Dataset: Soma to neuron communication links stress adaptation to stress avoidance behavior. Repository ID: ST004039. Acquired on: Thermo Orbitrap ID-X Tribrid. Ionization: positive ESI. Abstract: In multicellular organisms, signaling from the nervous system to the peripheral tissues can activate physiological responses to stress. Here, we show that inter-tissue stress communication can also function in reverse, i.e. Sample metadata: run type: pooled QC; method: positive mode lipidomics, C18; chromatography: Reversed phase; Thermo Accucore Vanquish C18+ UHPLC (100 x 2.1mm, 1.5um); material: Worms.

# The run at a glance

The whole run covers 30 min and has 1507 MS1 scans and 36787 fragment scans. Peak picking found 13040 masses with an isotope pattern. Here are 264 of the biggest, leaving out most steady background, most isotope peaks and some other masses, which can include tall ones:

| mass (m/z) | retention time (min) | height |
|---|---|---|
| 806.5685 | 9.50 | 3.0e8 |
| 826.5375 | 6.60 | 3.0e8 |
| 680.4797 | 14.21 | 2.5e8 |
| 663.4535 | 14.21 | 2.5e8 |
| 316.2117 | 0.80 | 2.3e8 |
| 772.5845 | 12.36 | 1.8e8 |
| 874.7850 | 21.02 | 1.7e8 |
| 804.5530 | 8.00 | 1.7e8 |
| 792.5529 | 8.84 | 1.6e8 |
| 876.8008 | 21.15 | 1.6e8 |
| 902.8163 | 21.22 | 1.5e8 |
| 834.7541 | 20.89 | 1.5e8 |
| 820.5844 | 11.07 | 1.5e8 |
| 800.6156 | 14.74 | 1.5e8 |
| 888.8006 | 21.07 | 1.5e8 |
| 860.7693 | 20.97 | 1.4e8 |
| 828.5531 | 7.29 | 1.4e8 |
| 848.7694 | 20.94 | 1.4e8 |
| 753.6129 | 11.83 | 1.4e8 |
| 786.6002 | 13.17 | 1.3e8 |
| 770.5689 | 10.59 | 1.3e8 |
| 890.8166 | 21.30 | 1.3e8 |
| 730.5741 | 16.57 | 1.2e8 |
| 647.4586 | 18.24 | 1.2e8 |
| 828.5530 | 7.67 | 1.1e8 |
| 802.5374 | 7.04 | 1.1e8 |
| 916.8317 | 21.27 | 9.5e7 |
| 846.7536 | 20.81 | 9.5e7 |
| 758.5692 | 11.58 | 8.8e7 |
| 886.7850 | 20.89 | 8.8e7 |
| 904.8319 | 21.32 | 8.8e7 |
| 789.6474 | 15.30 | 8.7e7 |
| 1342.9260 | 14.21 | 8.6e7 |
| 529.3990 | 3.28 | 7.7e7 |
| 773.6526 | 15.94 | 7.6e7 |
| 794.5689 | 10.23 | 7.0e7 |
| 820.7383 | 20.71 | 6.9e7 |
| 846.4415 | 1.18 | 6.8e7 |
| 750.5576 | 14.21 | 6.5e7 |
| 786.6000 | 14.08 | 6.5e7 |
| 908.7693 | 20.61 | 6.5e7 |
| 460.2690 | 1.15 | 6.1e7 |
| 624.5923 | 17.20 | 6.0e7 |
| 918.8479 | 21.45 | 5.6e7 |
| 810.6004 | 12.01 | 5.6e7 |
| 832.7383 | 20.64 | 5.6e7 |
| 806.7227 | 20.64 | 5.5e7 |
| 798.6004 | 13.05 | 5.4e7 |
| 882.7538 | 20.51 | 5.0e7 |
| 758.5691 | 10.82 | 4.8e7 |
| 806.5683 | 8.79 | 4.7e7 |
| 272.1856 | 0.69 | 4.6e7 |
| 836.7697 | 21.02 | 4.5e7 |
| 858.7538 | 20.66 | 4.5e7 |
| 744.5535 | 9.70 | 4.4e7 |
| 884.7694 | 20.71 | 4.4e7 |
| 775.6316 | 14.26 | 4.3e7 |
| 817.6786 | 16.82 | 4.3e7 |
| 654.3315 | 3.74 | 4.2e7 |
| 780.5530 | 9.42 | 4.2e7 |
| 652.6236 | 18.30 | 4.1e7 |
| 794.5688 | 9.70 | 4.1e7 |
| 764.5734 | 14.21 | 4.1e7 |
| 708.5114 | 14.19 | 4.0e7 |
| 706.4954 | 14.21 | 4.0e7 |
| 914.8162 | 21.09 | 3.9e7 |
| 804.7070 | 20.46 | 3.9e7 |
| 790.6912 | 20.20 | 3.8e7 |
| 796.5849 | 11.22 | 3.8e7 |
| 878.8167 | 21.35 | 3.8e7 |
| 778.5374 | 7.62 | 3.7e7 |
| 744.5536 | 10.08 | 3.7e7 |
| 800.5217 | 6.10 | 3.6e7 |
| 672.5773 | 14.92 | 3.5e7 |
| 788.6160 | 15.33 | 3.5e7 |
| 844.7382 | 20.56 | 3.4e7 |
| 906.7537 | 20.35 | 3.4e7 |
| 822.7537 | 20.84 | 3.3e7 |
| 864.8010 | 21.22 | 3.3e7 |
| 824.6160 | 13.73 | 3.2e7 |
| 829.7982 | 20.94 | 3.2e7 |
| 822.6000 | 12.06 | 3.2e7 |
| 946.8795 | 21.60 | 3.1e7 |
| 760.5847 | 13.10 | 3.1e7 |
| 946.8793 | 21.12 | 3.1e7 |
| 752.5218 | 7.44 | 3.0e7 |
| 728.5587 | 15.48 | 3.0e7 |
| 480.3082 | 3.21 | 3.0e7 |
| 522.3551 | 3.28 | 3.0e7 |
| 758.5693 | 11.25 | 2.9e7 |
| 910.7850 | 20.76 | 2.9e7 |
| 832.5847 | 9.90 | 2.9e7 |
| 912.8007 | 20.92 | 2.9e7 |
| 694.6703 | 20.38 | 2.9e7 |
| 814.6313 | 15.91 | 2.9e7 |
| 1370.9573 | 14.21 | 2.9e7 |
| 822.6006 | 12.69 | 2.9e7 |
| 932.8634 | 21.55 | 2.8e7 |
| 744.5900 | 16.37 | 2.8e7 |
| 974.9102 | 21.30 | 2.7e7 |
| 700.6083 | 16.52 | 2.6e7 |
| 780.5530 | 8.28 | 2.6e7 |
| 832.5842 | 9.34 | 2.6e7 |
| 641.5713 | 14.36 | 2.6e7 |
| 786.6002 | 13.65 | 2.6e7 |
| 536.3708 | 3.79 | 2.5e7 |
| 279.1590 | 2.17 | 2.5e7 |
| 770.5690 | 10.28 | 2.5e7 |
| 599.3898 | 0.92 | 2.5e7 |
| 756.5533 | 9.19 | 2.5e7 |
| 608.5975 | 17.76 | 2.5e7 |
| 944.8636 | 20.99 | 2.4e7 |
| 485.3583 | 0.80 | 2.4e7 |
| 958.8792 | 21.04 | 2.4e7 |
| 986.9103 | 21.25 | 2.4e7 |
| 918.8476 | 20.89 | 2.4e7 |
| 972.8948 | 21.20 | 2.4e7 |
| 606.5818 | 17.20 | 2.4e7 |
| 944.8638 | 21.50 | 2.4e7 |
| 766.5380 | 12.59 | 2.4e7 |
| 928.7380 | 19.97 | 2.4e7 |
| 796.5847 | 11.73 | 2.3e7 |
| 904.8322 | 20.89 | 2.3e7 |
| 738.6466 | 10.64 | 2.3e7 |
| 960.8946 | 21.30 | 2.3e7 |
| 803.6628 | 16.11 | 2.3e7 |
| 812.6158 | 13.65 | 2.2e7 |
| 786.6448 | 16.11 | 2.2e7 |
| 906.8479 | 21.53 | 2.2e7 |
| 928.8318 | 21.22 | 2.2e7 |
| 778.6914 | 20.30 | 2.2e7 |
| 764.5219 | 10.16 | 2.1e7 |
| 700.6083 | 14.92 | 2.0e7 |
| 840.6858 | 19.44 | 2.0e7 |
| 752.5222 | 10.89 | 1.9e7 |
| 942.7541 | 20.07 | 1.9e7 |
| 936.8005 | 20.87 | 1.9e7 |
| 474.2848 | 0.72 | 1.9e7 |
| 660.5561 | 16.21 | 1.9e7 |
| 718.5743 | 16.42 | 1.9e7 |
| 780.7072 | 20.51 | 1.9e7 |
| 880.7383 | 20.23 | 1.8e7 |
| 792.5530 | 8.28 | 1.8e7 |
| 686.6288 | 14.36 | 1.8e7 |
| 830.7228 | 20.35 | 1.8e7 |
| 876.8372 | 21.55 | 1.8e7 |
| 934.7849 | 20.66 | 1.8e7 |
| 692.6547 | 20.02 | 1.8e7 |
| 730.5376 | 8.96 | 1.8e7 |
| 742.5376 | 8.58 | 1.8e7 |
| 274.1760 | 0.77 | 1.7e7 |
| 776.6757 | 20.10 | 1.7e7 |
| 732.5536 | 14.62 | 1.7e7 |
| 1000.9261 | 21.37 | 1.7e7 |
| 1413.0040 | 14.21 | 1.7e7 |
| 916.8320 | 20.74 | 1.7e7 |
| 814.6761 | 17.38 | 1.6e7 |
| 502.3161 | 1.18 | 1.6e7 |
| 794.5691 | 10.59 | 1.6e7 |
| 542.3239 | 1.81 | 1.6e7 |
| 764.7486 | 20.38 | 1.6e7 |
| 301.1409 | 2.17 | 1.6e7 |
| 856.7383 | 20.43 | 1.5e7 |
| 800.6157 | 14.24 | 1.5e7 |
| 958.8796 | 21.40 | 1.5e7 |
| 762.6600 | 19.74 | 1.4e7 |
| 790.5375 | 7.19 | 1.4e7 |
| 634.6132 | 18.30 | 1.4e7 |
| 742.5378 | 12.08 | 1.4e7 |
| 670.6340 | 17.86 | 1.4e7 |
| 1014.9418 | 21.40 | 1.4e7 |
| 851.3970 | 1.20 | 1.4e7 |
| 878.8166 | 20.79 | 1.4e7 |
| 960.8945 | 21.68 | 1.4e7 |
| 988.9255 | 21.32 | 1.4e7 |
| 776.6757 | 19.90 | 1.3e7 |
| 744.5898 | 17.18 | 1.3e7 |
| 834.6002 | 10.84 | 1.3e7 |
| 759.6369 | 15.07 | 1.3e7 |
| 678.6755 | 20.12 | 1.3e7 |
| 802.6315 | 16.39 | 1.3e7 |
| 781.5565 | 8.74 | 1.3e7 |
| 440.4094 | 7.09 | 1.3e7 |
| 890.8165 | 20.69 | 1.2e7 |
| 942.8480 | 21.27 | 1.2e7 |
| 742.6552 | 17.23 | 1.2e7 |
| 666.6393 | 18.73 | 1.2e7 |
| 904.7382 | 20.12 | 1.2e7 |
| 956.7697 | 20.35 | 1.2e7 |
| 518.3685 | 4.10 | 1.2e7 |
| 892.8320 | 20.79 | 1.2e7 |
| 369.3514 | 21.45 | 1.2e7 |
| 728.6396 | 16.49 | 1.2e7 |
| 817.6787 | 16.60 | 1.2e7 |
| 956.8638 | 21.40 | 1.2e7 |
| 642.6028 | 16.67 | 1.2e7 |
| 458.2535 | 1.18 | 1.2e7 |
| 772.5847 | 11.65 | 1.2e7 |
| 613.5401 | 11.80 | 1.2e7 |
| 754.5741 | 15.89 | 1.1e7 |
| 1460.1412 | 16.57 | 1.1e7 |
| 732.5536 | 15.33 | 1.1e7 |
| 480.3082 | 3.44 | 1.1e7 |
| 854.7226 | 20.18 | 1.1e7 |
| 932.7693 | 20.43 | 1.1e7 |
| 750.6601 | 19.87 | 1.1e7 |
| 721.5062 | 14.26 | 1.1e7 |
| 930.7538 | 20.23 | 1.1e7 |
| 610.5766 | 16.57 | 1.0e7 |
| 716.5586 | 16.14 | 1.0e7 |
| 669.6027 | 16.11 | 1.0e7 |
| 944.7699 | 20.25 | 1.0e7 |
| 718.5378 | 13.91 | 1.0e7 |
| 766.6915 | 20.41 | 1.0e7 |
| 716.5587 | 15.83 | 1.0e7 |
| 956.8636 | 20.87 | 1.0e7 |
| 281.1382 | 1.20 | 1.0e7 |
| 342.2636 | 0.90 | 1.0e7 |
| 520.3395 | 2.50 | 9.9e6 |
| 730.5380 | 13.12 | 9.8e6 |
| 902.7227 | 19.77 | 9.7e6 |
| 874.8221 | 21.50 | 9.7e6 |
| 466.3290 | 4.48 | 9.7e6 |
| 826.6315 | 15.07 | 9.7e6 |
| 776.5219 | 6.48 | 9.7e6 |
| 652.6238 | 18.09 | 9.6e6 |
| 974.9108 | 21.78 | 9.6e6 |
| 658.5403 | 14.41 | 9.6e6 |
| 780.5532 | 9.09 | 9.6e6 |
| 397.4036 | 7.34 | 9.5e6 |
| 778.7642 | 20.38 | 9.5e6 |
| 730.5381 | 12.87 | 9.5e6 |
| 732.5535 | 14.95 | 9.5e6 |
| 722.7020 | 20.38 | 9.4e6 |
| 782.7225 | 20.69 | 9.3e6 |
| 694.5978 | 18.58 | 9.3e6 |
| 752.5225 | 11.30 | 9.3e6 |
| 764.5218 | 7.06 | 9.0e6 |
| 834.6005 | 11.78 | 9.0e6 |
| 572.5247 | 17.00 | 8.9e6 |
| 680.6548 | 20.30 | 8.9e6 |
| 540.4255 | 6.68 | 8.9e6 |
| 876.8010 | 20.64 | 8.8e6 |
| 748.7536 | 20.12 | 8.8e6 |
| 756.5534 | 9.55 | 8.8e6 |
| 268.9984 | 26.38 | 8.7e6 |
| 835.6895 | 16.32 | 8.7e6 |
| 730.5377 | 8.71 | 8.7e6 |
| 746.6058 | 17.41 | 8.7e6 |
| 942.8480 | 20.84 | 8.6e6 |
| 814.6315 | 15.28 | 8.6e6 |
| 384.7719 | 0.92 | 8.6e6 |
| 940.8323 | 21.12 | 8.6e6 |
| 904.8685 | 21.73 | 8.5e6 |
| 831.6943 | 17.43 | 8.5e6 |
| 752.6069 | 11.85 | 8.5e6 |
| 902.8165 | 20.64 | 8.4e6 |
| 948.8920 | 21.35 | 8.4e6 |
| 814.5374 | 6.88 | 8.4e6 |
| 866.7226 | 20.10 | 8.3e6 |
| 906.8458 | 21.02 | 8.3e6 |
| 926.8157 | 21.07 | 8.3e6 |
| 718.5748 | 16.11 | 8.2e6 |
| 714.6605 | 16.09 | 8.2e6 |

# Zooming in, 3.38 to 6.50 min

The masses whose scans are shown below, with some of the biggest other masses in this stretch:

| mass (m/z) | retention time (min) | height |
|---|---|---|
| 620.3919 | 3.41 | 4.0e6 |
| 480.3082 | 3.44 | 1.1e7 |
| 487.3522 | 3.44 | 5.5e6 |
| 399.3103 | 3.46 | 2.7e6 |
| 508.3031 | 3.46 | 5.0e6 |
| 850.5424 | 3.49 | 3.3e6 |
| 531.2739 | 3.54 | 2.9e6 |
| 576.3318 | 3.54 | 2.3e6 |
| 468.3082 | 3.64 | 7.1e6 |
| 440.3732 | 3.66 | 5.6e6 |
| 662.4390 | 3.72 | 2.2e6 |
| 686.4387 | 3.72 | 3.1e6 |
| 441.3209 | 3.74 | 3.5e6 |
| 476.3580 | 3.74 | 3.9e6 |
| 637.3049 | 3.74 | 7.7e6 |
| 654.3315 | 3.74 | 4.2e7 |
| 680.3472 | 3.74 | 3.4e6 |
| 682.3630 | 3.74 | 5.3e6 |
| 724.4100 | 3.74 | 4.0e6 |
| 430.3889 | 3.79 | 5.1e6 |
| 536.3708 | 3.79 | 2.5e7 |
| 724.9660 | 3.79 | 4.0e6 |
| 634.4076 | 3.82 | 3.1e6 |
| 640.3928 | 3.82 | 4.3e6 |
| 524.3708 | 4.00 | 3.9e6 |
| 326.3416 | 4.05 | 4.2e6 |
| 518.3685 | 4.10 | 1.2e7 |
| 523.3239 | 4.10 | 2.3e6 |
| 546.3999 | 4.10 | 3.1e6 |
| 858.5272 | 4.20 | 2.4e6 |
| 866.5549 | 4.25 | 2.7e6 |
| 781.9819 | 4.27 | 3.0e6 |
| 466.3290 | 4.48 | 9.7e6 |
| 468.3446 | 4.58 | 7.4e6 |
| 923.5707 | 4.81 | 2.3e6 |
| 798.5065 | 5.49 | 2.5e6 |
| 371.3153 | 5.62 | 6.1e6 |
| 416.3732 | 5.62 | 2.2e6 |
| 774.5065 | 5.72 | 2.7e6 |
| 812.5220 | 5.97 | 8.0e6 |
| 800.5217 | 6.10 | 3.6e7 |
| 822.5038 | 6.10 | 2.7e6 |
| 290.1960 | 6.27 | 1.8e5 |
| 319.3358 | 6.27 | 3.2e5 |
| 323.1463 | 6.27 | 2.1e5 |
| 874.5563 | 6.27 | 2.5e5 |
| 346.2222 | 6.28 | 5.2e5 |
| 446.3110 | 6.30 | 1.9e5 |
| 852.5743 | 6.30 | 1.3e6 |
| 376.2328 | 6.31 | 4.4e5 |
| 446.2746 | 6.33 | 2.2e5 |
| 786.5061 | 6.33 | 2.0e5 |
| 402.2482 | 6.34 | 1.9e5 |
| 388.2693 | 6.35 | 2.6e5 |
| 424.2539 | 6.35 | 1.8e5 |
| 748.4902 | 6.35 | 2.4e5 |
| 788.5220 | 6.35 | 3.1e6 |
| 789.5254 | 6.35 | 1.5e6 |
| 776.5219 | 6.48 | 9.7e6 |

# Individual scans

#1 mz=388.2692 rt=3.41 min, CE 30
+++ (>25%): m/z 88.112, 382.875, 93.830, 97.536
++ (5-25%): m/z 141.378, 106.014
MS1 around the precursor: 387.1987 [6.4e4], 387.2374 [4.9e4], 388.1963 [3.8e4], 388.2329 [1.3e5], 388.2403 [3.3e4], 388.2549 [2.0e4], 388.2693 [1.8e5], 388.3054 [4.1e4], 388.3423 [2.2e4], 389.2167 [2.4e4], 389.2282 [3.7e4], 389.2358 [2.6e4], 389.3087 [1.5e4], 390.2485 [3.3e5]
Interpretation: Best ion formula, uncertain: C20H38NO6+. The spectrum may be mixed.
Peaks: 106.014: C2H4NO4+; 88.112: C5H14N+

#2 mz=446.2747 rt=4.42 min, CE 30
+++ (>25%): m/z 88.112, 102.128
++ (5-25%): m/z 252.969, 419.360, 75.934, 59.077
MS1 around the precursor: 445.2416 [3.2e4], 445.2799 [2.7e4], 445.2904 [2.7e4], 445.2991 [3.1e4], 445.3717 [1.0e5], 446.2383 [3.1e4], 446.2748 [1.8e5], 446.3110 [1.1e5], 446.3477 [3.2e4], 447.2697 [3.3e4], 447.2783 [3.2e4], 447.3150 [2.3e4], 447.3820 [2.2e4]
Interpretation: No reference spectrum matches. Formula candidates: C22H40NO8+ 0.20. Small ions: 102.128 C6H16N+, 88.112 C5H14N+. The spectrum may be mixed.

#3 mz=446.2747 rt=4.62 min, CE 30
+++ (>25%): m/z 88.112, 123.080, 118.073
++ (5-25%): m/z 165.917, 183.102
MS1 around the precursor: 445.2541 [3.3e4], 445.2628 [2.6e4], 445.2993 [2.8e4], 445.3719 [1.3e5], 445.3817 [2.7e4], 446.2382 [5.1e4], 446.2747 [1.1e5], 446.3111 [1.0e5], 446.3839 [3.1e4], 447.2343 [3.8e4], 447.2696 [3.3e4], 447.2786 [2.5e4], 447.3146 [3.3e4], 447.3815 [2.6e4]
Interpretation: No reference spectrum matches. Formula: undetermined. Small ions: 123.080 C8H11O+, 88.112 C5H14N+. The spectrum may be mixed.

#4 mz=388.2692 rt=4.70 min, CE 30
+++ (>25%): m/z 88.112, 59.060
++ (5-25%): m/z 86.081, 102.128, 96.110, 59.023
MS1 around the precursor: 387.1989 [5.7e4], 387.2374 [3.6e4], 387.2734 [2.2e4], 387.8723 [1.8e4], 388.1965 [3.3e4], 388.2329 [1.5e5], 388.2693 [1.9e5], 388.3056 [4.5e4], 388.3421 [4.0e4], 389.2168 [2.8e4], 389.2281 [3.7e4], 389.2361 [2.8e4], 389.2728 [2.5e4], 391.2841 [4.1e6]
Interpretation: Best ion formula, uncertain: C20H38NO6+. This ion alone may not settle the call. The spectrum may be mixed.
Peaks: 102.128: C6H16N+; 88.112: C5H14N+

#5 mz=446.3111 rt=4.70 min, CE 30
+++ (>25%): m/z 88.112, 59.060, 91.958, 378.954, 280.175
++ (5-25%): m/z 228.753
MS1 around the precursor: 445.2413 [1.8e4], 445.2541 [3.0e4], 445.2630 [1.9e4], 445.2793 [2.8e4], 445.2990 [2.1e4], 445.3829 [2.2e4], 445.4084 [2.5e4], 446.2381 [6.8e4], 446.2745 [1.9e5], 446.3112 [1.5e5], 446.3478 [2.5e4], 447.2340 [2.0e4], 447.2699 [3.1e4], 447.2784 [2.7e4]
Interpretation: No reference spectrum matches. Formula: undetermined. Small ions: 88.112 C5H14N+, 59.060 C2H7N2+. The spectrum may be mixed.

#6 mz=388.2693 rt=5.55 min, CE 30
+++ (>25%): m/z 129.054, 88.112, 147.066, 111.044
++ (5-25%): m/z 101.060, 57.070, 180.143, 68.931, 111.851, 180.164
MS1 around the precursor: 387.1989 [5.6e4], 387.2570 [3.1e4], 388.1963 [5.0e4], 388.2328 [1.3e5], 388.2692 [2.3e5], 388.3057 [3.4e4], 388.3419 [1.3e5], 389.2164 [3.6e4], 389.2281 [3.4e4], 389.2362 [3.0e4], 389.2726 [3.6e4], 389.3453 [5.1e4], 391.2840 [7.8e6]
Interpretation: Best ion formula, uncertain: C20H38NO6+. The spectrum may be mixed.
Peaks: 147.066: C6H11O4+; 129.054: C6H9O3+; 111.044: C6H7O2+; 101.060: C5H9O2+; 57.070: C4H9+

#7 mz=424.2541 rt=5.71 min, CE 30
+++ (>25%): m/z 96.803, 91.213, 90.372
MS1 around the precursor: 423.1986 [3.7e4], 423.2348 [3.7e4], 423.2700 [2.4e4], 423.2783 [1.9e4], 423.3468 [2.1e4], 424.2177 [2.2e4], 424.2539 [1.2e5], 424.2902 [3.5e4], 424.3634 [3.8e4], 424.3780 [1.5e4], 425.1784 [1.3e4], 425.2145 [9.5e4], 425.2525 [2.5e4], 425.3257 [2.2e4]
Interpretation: Best ion formula, uncertain: C19H38NO9+. This ion alone may not settle the call. Some main peaks are unassigned, so the spectrum may be mixed.

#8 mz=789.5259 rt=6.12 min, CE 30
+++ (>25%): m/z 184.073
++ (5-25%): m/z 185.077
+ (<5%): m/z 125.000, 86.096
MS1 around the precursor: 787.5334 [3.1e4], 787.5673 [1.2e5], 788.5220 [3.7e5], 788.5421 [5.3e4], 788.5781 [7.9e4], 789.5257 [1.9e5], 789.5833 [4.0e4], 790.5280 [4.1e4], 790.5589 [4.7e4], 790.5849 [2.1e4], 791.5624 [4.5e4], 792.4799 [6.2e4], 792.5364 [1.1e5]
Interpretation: Best ion formula, uncertain: C45H75NO8P+.

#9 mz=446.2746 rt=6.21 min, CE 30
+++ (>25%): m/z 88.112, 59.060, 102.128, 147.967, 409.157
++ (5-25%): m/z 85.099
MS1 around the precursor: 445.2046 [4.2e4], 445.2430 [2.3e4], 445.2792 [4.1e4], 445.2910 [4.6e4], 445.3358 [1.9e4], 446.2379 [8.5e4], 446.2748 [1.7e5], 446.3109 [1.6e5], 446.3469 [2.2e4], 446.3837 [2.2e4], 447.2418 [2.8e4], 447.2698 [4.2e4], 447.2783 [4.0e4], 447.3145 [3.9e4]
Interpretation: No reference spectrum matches. Formula: undetermined. Small ions: 88.112 C5H14N+, 59.060 C2H7N2+. The spectrum may be mixed.

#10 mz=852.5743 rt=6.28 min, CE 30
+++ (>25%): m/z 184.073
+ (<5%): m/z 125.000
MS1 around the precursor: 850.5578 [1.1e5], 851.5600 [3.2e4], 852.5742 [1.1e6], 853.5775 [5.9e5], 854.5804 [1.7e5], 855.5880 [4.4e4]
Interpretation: Ion formula C47H83NO10P+; adduct and structure open.
Peaks: 184.073: C5H15NO4P+

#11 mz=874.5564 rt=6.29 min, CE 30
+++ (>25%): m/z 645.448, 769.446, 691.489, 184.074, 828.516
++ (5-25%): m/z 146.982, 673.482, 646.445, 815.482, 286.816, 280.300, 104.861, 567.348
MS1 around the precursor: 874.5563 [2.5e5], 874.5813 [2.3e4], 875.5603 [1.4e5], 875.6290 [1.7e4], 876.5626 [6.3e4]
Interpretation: Ion formula C47H82NNaO10P+; adduct and structure open. This ion alone may not settle the call.
Peaks: 828.516: C45H76NNaO9P+; 815.482: C44H73NaO10P+; 673.482: C44H65O5+; 280.300: C19H38N+; 146.982: C2H5NaO4P+

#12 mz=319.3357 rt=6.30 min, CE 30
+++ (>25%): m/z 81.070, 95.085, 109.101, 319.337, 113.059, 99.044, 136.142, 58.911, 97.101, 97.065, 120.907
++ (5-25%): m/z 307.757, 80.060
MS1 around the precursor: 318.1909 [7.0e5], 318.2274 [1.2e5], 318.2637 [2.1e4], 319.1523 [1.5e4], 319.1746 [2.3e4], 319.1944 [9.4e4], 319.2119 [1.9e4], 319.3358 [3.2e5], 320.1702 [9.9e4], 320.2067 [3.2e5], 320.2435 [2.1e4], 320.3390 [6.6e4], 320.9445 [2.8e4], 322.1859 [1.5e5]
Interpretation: Best ion formula, uncertain: C23H43+. A better scan would help confirm this.
Peaks: 319.337: C23H43+ (precursor); 109.101: C8H13+; 97.101: C7H13+; 95.085: C7H11+; 81.070: C6H9+

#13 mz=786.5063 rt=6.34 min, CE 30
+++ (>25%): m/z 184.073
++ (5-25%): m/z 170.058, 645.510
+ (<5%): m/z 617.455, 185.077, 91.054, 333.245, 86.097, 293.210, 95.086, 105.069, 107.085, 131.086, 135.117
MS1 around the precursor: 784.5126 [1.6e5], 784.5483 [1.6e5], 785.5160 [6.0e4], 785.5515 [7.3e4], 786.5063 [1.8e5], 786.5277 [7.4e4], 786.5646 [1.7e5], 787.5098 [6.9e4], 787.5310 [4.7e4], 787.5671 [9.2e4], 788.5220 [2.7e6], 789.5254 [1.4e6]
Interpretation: Ion formula C45H73NO8P+; adduct and structure open. Likely class: Glycerophospholipids.
Peaks: 617.455: C41H61O4+; 184.073: C5H15NO4P+; 170.058: C4H13NO4P+

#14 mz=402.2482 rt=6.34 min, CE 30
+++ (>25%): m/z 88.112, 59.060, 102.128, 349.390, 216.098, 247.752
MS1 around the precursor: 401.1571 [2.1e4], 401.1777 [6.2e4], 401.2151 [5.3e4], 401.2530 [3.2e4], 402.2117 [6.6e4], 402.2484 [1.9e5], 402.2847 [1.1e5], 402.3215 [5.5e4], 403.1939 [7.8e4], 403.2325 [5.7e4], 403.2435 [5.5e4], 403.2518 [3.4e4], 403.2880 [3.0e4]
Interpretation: Best ion formula, uncertain: C20H36NO7+. This ion alone may not settle the call. The spectrum may be mixed.
Peaks: 102.128: C6H16N+; 88.112: C5H14N+

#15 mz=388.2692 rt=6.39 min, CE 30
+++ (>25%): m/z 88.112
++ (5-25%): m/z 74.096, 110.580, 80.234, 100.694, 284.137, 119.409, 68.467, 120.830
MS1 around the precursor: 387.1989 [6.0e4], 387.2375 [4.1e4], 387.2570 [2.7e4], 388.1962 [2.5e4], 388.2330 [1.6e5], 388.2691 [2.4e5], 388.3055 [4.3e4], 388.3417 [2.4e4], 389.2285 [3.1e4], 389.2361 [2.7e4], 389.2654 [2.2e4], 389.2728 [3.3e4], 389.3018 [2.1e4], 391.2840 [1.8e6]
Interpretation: Best ion formula, uncertain: C20H38NO6+. A better scan would help confirm this. Some main peaks are unassigned, so the spectrum may be mixed. The spectrum may be mixed.

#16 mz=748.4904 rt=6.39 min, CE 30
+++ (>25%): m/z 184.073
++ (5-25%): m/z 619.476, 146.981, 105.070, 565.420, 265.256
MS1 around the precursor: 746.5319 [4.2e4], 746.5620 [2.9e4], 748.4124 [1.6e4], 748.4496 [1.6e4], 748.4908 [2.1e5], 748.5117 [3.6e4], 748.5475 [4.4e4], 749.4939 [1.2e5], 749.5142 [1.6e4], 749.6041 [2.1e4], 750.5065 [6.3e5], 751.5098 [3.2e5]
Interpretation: Best ion formula, uncertain: C40H72NNaO8P+. This ion alone may not settle the call.
Peaks: 146.981: C2H5NaO4P+; 105.070: C8H9+

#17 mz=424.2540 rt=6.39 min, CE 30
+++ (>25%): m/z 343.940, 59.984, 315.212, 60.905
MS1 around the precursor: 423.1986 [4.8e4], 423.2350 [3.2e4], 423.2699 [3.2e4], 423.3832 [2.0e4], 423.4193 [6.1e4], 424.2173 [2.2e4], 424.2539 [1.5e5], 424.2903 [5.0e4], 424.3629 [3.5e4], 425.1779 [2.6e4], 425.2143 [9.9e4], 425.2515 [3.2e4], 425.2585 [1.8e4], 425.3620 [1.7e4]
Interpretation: Best ion formula, uncertain: C19H38NO9+. This ion alone may not settle the call. Some main peaks are unassigned, so the spectrum may be mixed.

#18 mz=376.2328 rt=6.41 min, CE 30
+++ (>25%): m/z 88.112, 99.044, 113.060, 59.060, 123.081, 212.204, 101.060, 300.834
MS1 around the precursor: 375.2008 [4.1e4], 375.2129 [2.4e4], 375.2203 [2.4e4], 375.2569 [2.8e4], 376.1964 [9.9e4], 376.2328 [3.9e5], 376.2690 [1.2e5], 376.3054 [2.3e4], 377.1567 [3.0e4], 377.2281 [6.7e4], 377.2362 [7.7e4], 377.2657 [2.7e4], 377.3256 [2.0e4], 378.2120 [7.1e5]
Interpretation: Best ion formula, uncertain: C18H34NO7+. A better scan would help confirm this.
Peaks: 123.081: C8H11O+; 113.060: C6H9O2+; 101.060: C5H9O2+; 99.044: C5H7O2+; 88.112: C5H14N+

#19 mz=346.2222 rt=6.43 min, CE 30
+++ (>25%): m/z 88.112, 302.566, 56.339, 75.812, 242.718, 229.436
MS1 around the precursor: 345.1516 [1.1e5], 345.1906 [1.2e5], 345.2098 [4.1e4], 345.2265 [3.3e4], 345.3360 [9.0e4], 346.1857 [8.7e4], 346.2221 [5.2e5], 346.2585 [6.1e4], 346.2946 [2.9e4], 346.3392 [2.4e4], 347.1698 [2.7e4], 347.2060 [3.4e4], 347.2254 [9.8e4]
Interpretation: Best ion formula, uncertain: C17H32NO6+. A better scan would help confirm this. Some main peaks are unassigned, so the spectrum may be mixed.

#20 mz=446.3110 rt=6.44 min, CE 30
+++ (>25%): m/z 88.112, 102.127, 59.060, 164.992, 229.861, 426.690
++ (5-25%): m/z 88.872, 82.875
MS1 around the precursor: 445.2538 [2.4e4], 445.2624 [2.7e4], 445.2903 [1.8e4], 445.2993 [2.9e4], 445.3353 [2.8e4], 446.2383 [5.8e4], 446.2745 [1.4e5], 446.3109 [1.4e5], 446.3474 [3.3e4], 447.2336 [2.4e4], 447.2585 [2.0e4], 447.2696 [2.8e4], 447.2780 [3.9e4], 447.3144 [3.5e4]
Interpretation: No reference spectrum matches. Formula: undetermined. Small ions: 102.127 C6H16N+, 88.112 C5H14N+, 59.060 C2H7N2+. The spectrum may be mixed.

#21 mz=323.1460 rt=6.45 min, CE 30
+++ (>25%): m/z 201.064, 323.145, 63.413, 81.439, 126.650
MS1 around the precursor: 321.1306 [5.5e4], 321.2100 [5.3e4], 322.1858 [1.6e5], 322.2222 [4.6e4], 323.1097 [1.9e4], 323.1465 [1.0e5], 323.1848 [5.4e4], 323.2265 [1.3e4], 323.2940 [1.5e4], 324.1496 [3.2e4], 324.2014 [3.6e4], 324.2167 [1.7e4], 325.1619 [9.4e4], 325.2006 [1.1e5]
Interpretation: Best ion formula, uncertain: C15H24NaO6+. This ion alone may not settle the call. Some main peaks are unassigned, so the spectrum may be mixed.

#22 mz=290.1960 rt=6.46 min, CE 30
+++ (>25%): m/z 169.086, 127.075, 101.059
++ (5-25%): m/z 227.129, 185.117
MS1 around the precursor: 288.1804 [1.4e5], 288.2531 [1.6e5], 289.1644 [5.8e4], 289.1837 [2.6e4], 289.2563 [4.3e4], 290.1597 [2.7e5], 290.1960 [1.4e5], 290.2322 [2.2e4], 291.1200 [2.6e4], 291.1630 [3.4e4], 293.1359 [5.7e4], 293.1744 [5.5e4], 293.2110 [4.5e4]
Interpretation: Likely formula C14H24O5 ([M+NH4]+, ion C14H28NO5+). The spectrum may be mixed.

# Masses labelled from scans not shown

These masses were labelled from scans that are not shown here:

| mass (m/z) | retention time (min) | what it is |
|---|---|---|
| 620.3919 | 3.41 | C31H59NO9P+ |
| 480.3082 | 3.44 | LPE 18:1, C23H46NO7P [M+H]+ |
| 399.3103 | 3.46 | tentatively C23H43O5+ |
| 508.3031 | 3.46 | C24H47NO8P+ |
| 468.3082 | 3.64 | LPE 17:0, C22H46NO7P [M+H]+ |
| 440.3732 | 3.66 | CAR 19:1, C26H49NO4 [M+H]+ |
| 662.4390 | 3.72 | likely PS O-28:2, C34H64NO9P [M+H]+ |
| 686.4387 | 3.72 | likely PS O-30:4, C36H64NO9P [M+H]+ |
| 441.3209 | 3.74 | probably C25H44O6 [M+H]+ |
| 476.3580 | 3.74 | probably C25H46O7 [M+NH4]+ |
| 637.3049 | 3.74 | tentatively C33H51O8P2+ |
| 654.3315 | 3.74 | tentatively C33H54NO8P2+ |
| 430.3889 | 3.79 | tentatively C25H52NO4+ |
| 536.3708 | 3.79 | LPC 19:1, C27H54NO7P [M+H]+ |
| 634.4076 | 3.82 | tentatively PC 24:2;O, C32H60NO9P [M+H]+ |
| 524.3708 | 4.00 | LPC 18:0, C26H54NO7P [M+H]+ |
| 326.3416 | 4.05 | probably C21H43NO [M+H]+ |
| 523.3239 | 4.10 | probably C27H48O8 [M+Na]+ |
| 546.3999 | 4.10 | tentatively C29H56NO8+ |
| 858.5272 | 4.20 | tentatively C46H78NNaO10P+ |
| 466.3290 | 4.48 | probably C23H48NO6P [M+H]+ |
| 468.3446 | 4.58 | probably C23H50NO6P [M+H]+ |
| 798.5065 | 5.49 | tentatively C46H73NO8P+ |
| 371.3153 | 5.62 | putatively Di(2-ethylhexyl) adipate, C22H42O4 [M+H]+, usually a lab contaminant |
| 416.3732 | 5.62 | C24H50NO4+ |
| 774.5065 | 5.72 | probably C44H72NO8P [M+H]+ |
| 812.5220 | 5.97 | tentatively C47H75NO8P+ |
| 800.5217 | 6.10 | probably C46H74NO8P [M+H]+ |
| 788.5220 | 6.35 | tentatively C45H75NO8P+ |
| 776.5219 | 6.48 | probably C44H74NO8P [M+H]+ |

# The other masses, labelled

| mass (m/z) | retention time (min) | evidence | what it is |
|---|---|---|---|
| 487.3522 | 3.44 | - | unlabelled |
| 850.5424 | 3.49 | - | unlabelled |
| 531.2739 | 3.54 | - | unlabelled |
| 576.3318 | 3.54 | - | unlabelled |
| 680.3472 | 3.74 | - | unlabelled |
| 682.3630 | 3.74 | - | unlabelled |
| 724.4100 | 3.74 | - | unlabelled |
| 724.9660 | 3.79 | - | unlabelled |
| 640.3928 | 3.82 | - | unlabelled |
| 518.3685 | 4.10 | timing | probably [M+NH4]+ of the molecule that gives 523.3239 (C27H48O8) |
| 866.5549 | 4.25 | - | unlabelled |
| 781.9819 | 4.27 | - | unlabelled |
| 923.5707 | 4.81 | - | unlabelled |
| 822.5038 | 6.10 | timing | probably [M+Na]+ of the molecule that gives 800.5217 (C46H74NO8P) |
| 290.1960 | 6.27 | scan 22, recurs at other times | probably C14H24O5 [M+NH4]+ (the spectrum may be mixed) (perhaps background, or a peak's tail) |
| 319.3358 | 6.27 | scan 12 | tentatively C23H43+ |
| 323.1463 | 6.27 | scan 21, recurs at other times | tentatively C15H24NaO6+ (the spectrum may be mixed) (perhaps background, or a peak's tail) |
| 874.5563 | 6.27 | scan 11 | probably C47H82NNaO10P+ |
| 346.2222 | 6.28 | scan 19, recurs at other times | tentatively C17H32NO6+ (the spectrum may be mixed) (perhaps background, or a peak's tail) |
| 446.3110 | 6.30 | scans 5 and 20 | unlabelled |
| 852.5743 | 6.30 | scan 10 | C47H83NO10P+ |
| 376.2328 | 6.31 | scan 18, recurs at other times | tentatively C18H34NO7+ (perhaps background, or a peak's tail) |
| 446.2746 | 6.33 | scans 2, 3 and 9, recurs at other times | unlabelled (perhaps background, or a peak's tail) |
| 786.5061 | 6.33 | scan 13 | C45H73NO8P+ |
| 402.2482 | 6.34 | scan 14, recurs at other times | tentatively C20H36NO7+ (the spectrum may be mixed) (perhaps background, or a peak's tail) |
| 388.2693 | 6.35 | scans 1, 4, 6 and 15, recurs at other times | tentatively C20H38NO6+ (the spectrum may be mixed) (perhaps background, or a peak's tail) |
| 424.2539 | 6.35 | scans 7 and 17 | tentatively C19H38NO9+ (the spectrum may be mixed) |
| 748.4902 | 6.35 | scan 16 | tentatively C40H72NNaO8P+ |
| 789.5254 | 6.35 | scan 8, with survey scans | probably an isotope peak of 788.5220 |

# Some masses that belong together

- At 4.10 min, 2 masses probably come from one molecule, C27H48O8: 523.3239 [M+Na]+ and 518.3685 [M+NH4]+.
- At 6.10 min, 2 masses probably come from one molecule, C46H74NO8P: 800.5217 [M+H]+ and 822.5038 [M+Na]+.